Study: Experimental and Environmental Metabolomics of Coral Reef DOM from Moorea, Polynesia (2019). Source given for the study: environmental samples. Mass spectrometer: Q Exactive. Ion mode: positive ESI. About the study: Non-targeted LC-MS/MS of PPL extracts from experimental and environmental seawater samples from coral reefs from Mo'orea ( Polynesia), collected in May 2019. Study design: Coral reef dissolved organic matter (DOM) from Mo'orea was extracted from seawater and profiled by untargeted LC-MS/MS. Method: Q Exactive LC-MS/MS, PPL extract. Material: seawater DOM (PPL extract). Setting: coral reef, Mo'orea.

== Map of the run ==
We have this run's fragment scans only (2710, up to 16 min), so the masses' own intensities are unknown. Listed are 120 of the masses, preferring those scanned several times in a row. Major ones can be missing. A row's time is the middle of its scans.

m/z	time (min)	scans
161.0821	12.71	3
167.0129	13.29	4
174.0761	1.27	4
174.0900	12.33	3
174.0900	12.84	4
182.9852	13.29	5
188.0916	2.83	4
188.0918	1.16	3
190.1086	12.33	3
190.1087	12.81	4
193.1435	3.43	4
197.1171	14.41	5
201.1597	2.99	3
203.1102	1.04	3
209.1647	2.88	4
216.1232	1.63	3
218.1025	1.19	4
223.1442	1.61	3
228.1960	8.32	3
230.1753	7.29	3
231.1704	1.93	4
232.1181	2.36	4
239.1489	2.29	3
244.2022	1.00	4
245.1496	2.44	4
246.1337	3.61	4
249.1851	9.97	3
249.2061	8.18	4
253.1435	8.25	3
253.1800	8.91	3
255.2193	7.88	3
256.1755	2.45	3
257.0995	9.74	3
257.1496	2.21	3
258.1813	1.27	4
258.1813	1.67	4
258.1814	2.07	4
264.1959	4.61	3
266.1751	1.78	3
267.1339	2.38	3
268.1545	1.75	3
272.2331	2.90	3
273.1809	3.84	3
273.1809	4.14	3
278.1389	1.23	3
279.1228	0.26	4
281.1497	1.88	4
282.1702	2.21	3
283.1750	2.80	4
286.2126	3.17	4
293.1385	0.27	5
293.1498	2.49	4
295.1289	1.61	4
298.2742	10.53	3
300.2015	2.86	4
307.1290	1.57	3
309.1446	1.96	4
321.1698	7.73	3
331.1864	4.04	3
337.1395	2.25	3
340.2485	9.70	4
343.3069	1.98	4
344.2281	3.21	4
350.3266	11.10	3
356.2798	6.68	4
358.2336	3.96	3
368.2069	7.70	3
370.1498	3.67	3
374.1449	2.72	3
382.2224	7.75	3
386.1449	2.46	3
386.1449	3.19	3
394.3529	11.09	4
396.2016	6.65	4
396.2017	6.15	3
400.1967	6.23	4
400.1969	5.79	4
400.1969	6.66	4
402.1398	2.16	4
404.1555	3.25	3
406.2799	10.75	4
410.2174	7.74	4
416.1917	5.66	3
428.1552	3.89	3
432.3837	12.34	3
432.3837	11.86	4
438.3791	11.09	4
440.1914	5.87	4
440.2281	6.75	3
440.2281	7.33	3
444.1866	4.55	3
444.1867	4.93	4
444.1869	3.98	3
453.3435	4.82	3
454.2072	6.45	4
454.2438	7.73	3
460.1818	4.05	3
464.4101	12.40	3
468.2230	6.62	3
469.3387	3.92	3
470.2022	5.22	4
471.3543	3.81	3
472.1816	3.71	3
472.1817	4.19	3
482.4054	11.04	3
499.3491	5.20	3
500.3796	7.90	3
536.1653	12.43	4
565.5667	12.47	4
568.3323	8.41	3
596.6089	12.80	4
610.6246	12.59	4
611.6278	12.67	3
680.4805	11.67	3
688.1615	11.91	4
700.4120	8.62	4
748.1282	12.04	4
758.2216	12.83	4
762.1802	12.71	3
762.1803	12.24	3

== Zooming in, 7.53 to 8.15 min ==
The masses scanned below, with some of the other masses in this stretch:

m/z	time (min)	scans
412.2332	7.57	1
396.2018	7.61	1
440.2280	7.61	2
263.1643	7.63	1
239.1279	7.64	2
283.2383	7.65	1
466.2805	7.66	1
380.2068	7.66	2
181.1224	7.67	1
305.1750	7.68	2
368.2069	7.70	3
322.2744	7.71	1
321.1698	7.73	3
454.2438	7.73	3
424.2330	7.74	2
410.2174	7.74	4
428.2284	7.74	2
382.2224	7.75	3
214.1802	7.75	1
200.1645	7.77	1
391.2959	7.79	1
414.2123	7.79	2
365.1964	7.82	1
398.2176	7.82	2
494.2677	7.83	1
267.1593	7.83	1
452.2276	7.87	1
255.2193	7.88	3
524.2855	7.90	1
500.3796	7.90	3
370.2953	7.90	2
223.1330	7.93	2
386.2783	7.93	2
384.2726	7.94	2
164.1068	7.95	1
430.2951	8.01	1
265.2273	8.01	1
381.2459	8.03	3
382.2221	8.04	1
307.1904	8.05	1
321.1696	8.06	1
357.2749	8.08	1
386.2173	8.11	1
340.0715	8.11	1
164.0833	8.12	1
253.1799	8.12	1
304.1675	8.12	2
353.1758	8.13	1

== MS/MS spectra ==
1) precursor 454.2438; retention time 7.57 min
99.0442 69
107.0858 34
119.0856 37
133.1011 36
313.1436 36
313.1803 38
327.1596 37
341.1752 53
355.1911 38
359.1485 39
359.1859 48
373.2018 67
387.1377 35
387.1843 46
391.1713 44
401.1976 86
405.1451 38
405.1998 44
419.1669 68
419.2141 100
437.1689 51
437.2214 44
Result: Ion C23H36NO8+, likely [M+NH4]+ of C23H32O8; structure open. (p = 0.97).
Peaks: 373.2018: C22H29O5+ | 359.1859: C21H27O5+ | 359.1485: C20H23O6+ | 355.1911: C22H27O4+ | 341.1752: C21H25O4+ | 327.1596: C20H23O4+ | 313.1803: C20H25O3+ | 133.1011: C10H13+ | 119.0856: C9H11+ | 107.0858: C8H11+ | 99.0442: C5H7O2+

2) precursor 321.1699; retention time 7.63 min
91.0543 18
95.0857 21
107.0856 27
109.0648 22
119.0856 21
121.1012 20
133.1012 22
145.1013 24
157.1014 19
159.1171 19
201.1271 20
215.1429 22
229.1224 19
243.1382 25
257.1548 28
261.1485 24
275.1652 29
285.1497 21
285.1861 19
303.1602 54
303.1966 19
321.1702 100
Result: Ion C18H25O5+, likely [M+H]+ of C18H24O5; structure open. (p = 0.89).
Peaks: 321.1702: C18H25O5+ (precursor) | 303.1602: C18H23O4+ (loss of H2O) | 285.1497: C18H21O3+ (loss of 2 H2O) | 275.1652: C17H23O3+ (loss of CH2O2) | 261.1485: C16H21O3+ (loss of C2H4O2) | 257.1548: C17H21O2+ (loss of CH2O2 + H2O) | 243.1382: C16H19O2+ (loss of C2H6O3) | 229.1224: C15H17O2+ (loss of C3H8O3) | 215.1429: C15H19O+ | 201.1271: C14H17O+ | 159.1171: C12H15+ | 157.1014: C12H13+ | 145.1013: C11H13+ | 133.1012: C10H13+ | 121.1012: C9H13+ | 119.0856: C9H11+ | 109.0648: C7H9O+ | 107.0856: C8H11+ | 95.0857: C7H11+ | 91.0543: C7H7+

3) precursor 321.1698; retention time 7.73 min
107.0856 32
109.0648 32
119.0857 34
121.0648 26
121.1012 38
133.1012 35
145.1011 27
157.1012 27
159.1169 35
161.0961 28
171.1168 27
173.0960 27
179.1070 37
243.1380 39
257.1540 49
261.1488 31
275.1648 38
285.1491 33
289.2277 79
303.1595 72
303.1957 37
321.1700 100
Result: Ion C18H25O5+, likely [M+H]+ of C18H24O5; structure open. (p = 0.86).
Peaks: 321.1700: C18H25O5+ (precursor) | 303.1595: C18H23O4+ (loss of H2O) | 285.1491: C18H21O3+ (loss of 2 H2O) | 275.1648: C17H23O3+ (loss of CH2O2) | 261.1488: C16H21O3+ (loss of C2H4O2) | 257.1540: C17H21O2+ (loss of CH2O2 + H2O) | 243.1380: C16H19O2+ (loss of C2H6O3) | 179.1070: C11H15O2+ | 173.0960: C12H13O+ | 171.1168: C13H15+ | 161.0961: C11H13O+ | 159.1169: C12H15+ | 157.1012: C12H13+ | 145.1011: C11H13+ | 133.1012: C10H13+ | 121.1012: C9H13+ | 121.0648: C8H9O+ | 119.0857: C9H11+ | 109.0648: C7H9O+ | 107.0856: C8H11+

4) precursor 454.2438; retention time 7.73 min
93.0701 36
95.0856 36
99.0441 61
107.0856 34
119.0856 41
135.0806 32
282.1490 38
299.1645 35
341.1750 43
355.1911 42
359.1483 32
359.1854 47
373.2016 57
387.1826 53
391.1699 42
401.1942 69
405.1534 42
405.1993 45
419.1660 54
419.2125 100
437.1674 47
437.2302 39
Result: Ion C23H36NO8+, likely [M+NH4]+ of C23H32O8; structure open. (p = 0.98).
Peaks: 373.2016: C22H29O5+ | 359.1854: C21H27O5+ | 359.1483: C20H23O6+ | 355.1911: C22H27O4+ | 341.1750: C21H25O4+ | 135.0806: C9H11O+ | 119.0856: C9H11+ | 107.0856: C8H11+ | 99.0441: C5H7O2+ | 95.0856: C7H11+ | 93.0701: C7H9+

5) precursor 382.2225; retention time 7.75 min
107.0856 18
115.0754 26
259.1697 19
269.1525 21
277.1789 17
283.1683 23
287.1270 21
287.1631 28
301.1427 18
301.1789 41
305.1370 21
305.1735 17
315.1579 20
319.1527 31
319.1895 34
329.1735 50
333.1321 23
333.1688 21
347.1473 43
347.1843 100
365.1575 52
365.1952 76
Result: Ion C20H32NO6+, likely [M+NH4]+ of C20H28O6; structure open.

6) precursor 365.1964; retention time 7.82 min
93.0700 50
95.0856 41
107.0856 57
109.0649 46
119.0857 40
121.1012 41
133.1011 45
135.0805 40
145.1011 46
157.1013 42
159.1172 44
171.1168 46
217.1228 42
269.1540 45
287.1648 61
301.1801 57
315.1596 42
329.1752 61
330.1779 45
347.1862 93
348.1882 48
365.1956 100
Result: Elutes with scan 5, and together they fit one molecule, C20H28O6, as [M+NH4]+ there and [M+H]+ here. The ion is then C20H29O6+.
Peaks: 365.1956: C20H29O6+ (precursor) | 347.1862: C20H27O5+ (loss of H2O) | 329.1752: C20H25O4+ (loss of 2 H2O) | 315.1596: C19H23O4+ | 301.1801: C19H25O3+ (loss of CH2O2 + H2O) | 287.1648: C18H23O3+ (loss of C2H6O3) | 269.1540: C18H21O2+ | 217.1228: C14H17O2+ | 171.1168: C13H15+ | 159.1172: C12H15+ | 157.1013: C12H13+ | 145.1011: C11H13+ | 135.0805: C9H11O+ | 133.1011: C10H13+ | 121.1012: C9H13+ | 119.0857: C9H11+ | 109.0649: C7H9O+ | 107.0856: C8H11+ | 95.0856: C7H11+ | 93.0700: C7H9+

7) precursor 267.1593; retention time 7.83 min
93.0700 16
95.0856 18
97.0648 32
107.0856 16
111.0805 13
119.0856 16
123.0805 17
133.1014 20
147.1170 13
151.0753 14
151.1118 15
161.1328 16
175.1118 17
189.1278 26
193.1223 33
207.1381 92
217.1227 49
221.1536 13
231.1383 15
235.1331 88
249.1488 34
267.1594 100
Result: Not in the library, but it fragments like Methyl jasmonate (CCC=CCC1C(=O)CCC1CC(=O)OC) offset by +42.0106 = +C2H2O. Likely C15H22O4, observed as [M+H]+. The formula is firmer than the structure.
Peaks: 267.1594: C15H23O4+ (precursor) | 249.1488: C15H21O3+ (loss of H2O) | 235.1331: C14H19O3+ (loss of CH4O) | 231.1383: C15H19O2+ (loss of 2 H2O) | 217.1227: C14H17O2+ | 207.1381: C13H19O2+ (loss of C2H4O2) | 193.1223: C12H17O2+ (loss of C3H6O2) | 189.1278: C13H17O+ (loss of C2H6O3) | 175.1118: C12H15O+ (loss of C3H8O3) | 161.1328: C12H17+ | 151.1118: C10H15O+ | 151.0753: C9H11O2+ | 147.1170: C11H15+ | 133.1014: C10H13+ | 123.0805: C8H11O+ | 119.0856: C9H11+ | 111.0805: C7H11O+ | 107.0856: C8H11+ | 97.0648: C6H9O+ | 95.0856: C7H11+ | 93.0700: C7H9+

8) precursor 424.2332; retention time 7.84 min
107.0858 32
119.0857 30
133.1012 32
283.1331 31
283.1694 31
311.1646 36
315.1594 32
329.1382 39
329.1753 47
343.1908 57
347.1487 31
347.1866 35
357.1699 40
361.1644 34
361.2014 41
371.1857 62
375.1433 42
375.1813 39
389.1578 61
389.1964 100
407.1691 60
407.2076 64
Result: Ion C22H34NO7+, likely [M+NH4]+ of C22H30O7; structure open. (p = 0.97).
Peaks: 407.2076: C22H31O7+ (loss of NH3) | 389.1964: C22H29O6+ (loss of H2O + NH3) | 375.1813: C21H27O6+ | 371.1857: C22H27O5+ (loss of 2 H2O + NH3) | 361.2014: C21H29O5+ (loss of CH5NO2) | 361.1644: C20H25O6+ | 357.1699: C21H25O5+ | 347.1866: C20H27O5+ (loss of C2H7NO2) | 347.1487: C19H23O6+ | 343.1908: C21H27O4+ | 329.1753: C20H25O4+ | 329.1382: C19H21O5+ | 315.1594: C19H23O4+ | 311.1646: C20H23O3+ | 283.1694: C19H23O2+ | 133.1012: C10H13+ | 119.0857: C9H11+ | 107.0858: C8H11+

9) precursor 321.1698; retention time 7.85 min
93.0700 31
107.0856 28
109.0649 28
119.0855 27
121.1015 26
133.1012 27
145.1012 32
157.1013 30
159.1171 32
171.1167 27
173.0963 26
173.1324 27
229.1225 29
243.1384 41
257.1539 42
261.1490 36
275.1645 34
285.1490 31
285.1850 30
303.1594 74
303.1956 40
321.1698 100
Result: Ion formula C18H25O5+; adduct and structure open. (p = 1.00).
Peaks: 321.1698: C18H25O5+ (precursor) | 303.1594: C18H23O4+ (loss of H2O) | 285.1490: C18H21O3+ (loss of 2 H2O) | 275.1645: C17H23O3+ (loss of CH2O2) | 261.1490: C16H21O3+ (loss of C2H4O2) | 257.1539: C17H21O2+ (loss of CH2O2 + H2O) | 243.1384: C16H19O2+ (loss of C2H6O3) | 229.1225: C15H17O2+ (loss of C3H8O3) | 173.1324: C13H17+ | 173.0963: C12H13O+ | 171.1167: C13H15+ | 159.1171: C12H15+ | 157.1013: C12H13+ | 145.1012: C11H13+ | 133.1012: C10H13+ | 121.1015: C9H13+ | 119.0855: C9H11+ | 109.0649: C7H9O+ | 107.0856: C8H11+ | 93.0700: C7H9+

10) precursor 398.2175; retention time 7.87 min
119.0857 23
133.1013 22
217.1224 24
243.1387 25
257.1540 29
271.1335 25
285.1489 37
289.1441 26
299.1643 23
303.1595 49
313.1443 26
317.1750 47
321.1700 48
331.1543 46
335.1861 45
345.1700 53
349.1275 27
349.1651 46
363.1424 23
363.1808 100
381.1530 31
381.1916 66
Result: Ion C20H32NO7+, likely [M+NH4]+ of C20H28O7; structure open. (p = 0.99).
Peaks: 381.1916: C20H29O7+ (loss of NH3) | 363.1808: C20H27O6+ (loss of H2O + NH3) | 349.1651: C19H25O6+ | 345.1700: C20H25O5+ (loss of 2 H2O + NH3) | 335.1861: C19H27O5+ (loss of CH5NO2) | 331.1543: C19H23O5+ | 321.1700: C18H25O5+ (loss of C2H7NO2) | 317.1750: C19H25O4+ | 313.1443: C19H21O4+ | 303.1595: C18H23O4+ | 299.1643: C19H23O3+ | 289.1441: C17H21O4+ | 285.1489: C18H21O3+ | 271.1335: C17H19O3+ | 257.1540: C17H21O2+ | 217.1224: C14H17O2+ | 133.1013: C10H13+ | 119.0857: C9H11+

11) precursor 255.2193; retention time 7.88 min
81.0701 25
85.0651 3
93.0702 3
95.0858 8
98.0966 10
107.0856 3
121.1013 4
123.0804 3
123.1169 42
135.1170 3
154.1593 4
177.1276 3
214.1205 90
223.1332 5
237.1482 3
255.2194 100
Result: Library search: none. No confident formula. By mass alone: 98.0966 C6H12N+.

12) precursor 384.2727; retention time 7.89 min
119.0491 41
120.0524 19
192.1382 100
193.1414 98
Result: Best ion formula, uncertain: C24H35N2O2+. The selected precursor is its M+1 isotope peak. (p = 0.84)

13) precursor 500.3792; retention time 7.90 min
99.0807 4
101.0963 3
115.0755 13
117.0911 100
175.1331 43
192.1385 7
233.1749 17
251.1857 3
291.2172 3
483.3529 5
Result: Likely PPG (8), CC(O)COC(C)COC(C)COC(C)COC(C)COC(C)COC(C)COC(C)CO (C24H50O9, [M+NH4]+). (p = 0.77). Class: Organooxygen compounds.
Peaks: 483.3529: C24H51O9+ (loss of NH3) | 233.1749: C12H25O4+ | 192.1385: C12H18NO+ | 175.1331: C9H19O3+ | 117.0911: C6H13O2+ | 115.0755: C6H11O2+
Possible structures for C24H50O9 [M+NH4]+ (probability): PPG (8), CC(O)COC(C)COC(C)COC(C)COC(C)COC(C)COC(C)COC(C)CO, p=77% | OCCCOCCCOCCCOCCCOCCCOCCCOCCCOCCCO, p=5% | CC(O)COC(C)COC(C)COC(C)COCC(C)OCC(C)OCC(C)OCC(C)O, p=4% | none of these, p=14%

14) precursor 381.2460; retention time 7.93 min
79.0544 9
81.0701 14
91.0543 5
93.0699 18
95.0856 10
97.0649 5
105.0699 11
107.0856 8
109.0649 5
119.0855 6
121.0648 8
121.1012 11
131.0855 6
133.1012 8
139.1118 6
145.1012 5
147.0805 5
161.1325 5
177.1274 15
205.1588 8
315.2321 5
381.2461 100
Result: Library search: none. Ranked ion formulas (unconfirmed): C22H37O3S+ 0.57. Assuming C22H37O3S+: fragments: 315.2321 C21H31O2+, 205.1588 C14H21O+, 177.1274 C12H17O+, 161.1325 C12H17+, 147.0805 C10H11O+, 145.1012 C11H13+, 139.1118 C9H15O+, 133.1012 C10H13+, 131.0855 C10H11+, 121.1012 C9H13+, 121.0648 C8H9O+, 119.0855 C9H11+, 109.0649 C7H9O+, 107.0856 C8H11+, 105.0699 C8H9+, 97.0649 C6H9O+, 95.0856 C7H11+, 93.0699 C7H9+, 91.0543 C7H7+, 81.0701 C6H9+, 79.0544 C6H7+.

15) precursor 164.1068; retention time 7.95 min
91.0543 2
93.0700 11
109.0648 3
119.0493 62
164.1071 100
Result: Ion formula C10H14NO+; adduct and structure open. (p = 1.00).
Peaks: 164.1071: C10H14NO+ (precursor) | 119.0493: C8H7O+ (loss of C2H7N) | 109.0648: C7H9O+ (loss of C3H5N) | 93.0700: C7H9+ (loss of C3H5NO)

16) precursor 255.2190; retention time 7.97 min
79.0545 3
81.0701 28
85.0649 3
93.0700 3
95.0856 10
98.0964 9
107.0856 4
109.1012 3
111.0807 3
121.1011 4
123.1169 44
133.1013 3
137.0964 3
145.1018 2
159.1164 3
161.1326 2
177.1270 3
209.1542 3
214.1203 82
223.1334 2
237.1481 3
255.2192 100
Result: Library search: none. No confident formula. By mass alone: 98.0964 C6H12N+.

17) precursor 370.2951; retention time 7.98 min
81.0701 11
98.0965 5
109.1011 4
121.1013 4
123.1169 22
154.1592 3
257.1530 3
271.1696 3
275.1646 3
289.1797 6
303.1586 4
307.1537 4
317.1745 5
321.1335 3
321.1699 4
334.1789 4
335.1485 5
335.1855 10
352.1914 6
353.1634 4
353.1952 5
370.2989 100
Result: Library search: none. No confident formula. By mass alone: 154.1592 C10H20N+, 123.1169 C9H15+, 121.1013 C9H13+, 109.1011 C8H13+, 98.0965 C6H12N+, 81.0701 C6H9+.

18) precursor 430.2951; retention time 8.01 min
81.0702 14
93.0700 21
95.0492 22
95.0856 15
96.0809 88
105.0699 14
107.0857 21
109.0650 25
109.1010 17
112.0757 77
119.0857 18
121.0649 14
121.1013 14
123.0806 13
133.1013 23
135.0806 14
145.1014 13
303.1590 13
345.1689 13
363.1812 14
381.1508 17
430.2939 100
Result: Ion formula C26H40NO4+; adduct and structure open. (p = 0.98).
Peaks: 430.2939: C26H40NO4+ (precursor) | 303.1590: C18H23O4+ | 145.1014: C11H13+ | 135.0806: C9H11O+ | 133.1013: C10H13+ | 123.0806: C8H11O+ | 121.1013: C9H13+ | 121.0649: C8H9O+ | 119.0857: C9H11+ | 112.0757: C6H10NO+ | 109.1010: C8H13+ | 109.0650: C7H9O+ | 107.0857: C8H11+ | 105.0699: C8H9+ | 96.0809: C6H10N+ | 95.0856: C7H11+ | 95.0492: C6H7O+ | 93.0700: C7H9+ | 81.0702: C6H9+

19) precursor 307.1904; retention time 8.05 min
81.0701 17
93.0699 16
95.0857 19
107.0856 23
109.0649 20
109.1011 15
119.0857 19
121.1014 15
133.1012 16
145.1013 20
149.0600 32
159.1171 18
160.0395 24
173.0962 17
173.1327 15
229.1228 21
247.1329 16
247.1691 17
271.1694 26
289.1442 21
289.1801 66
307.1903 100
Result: Ion formula C18H27O4+; adduct and structure open. (p = 1.00).
Peaks: 307.1903: C18H27O4+ (precursor) | 289.1801: C18H25O3+ (loss of H2O) | 271.1694: C18H23O2+ (loss of 2 H2O) | 247.1691: C16H23O2+ (loss of C2H4O2) | 247.1329: C15H19O3+ (loss of C3H8O) | 229.1228: C15H17O2+ | 173.1327: C13H17+ | 173.0962: C12H13O+ | 159.1171: C12H15+ | 149.0600: C9H9O2+ | 145.1013: C11H13+ | 133.1012: C10H13+ | 121.1014: C9H13+ | 119.0857: C9H11+ | 109.1011: C8H13+ | 109.0649: C7H9O+ | 107.0856: C8H11+ | 95.0857: C7H11+ | 93.0699: C7H9+ | 81.0701: C6H9+

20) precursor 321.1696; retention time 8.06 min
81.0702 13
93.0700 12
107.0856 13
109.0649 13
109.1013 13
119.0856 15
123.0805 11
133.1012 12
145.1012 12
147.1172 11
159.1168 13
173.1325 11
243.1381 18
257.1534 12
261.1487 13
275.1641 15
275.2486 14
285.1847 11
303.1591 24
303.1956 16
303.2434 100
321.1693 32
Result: Ion C18H25O5+, likely [M+H]+ of C18H24O5; structure open. (p = 0.90).
Peaks: 321.1693: C18H25O5+ (precursor) | 303.1591: C18H23O4+ (loss of H2O) | 275.1641: C17H23O3+ (loss of CH2O2) | 261.1487: C16H21O3+ (loss of C2H4O2) | 257.1534: C17H21O2+ (loss of CH2O2 + H2O) | 243.1381: C16H19O2+ (loss of C2H6O3) | 173.1325: C13H17+ | 159.1168: C12H15+ | 147.1172: C11H15+ | 145.1012: C11H13+ | 133.1012: C10H13+ | 123.0805: C8H11O+ | 119.0856: C9H11+ | 109.1013: C8H13+ | 109.0649: C7H9O+ | 107.0856: C8H11+ | 93.0700: C7H9+ | 81.0702: C6H9+

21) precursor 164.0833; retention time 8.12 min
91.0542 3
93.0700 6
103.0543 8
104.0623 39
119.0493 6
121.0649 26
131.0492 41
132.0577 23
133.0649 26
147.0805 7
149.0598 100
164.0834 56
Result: Formula only (level 4): ion C10H12O2+; adduct uncertain.
Peaks: 164.0834: C10H12O2+ (precursor) | 149.0598: C9H9O2+ (loss of CH3) | 147.0805: C10H11O+ (loss of HO) | 133.0649: C9H9O+ (loss of CH3O) | 132.0577: C9H8O+• | 131.0492: C9H7O+ | 121.0649: C8H9O+ (loss of C2H3O) | 119.0493: C8H7O+ (loss of C2H5O) | 104.0623: C8H8+• | 103.0543: C8H7+ (loss of C2H5O2) | 93.0700: C7H9+ (loss of C3H3O2)

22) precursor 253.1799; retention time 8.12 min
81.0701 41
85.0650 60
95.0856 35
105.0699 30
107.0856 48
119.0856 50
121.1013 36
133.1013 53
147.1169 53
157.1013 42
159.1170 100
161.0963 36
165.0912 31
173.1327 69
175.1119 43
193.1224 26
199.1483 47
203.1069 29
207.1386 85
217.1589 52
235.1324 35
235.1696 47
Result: Ion C15H25O3+, likely [M+H]+ of C15H24O3; structure open. (p = 0.82).
Peaks: 235.1696: C15H23O2+ (loss of H2O) | 217.1589: C15H21O+ (loss of 2 H2O) | 207.1386: C13H19O2+ (loss of C2H6O) | 199.1483: C15H19+ (loss of 3 H2O) | 193.1224: C12H17O2+ (loss of C3H8O) | 175.1119: C12H15O+ | 173.1327: C13H17+ | 165.0912: C10H13O2+ (loss of C5H12O) | 159.1170: C12H15+ | 157.1013: C12H13+ | 147.1169: C11H15+ | 133.1013: C10H13+ | 121.1013: C9H13+ | 119.0856: C9H11+ | 107.0856: C8H11+ | 105.0699: C8H9+ | 95.0856: C7H11+ | 85.0650: C5H9O+ | 81.0701: C6H9+

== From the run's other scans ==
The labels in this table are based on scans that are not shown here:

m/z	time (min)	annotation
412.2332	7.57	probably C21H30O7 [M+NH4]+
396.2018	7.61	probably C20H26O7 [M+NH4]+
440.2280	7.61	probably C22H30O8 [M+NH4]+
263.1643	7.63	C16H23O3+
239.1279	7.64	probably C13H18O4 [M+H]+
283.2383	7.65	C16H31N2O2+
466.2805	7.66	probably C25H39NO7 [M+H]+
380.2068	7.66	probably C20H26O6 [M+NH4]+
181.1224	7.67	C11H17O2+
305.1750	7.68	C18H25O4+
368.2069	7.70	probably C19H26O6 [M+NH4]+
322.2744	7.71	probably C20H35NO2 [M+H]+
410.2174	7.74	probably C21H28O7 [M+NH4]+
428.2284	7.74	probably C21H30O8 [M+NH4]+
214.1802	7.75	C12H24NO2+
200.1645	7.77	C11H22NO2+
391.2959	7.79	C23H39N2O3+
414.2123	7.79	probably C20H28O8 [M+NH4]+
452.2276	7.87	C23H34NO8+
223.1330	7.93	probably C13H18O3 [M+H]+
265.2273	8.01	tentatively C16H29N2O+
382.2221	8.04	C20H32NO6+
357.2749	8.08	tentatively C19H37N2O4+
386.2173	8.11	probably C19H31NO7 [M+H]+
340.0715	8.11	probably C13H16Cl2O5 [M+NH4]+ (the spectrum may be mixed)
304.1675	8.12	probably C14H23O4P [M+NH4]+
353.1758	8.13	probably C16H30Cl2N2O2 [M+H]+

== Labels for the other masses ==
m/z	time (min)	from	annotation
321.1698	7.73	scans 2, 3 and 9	probably C18H24O5 [M+H]+
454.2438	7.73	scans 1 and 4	probably C23H32O8 [M+NH4]+
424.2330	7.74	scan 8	probably C22H30O7 [M+NH4]+
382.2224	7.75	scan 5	probably C20H28O6 [M+NH4]+
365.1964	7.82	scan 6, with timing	probably [M+H]+ of the molecule that gives 382.2224 (C20H28O6)
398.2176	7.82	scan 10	probably C20H28O7 [M+NH4]+
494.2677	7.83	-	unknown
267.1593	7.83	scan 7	probably C15H22O4 [M+H]+
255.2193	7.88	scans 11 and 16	unknown
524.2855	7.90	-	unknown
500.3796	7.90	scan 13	likely PPG (8), C24H50O9 [M+NH4]+, usually a lab contaminant
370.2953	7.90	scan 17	unknown
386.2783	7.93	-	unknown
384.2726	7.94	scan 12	perhaps an isotope peak of C24H35N2O2+
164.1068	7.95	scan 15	C10H14NO+
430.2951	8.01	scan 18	C26H40NO4+
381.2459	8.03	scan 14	unknown
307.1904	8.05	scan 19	C18H27O4+
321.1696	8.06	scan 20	probably C18H24O5 [M+H]+
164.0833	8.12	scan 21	C10H12O2+
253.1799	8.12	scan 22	probably C15H24O3 [M+H]+

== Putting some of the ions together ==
- At 7.75 min, 2 masses probably come from one molecule, C20H28O6: 382.2224 [M+NH4]+ and 365.1964 [M+H]+.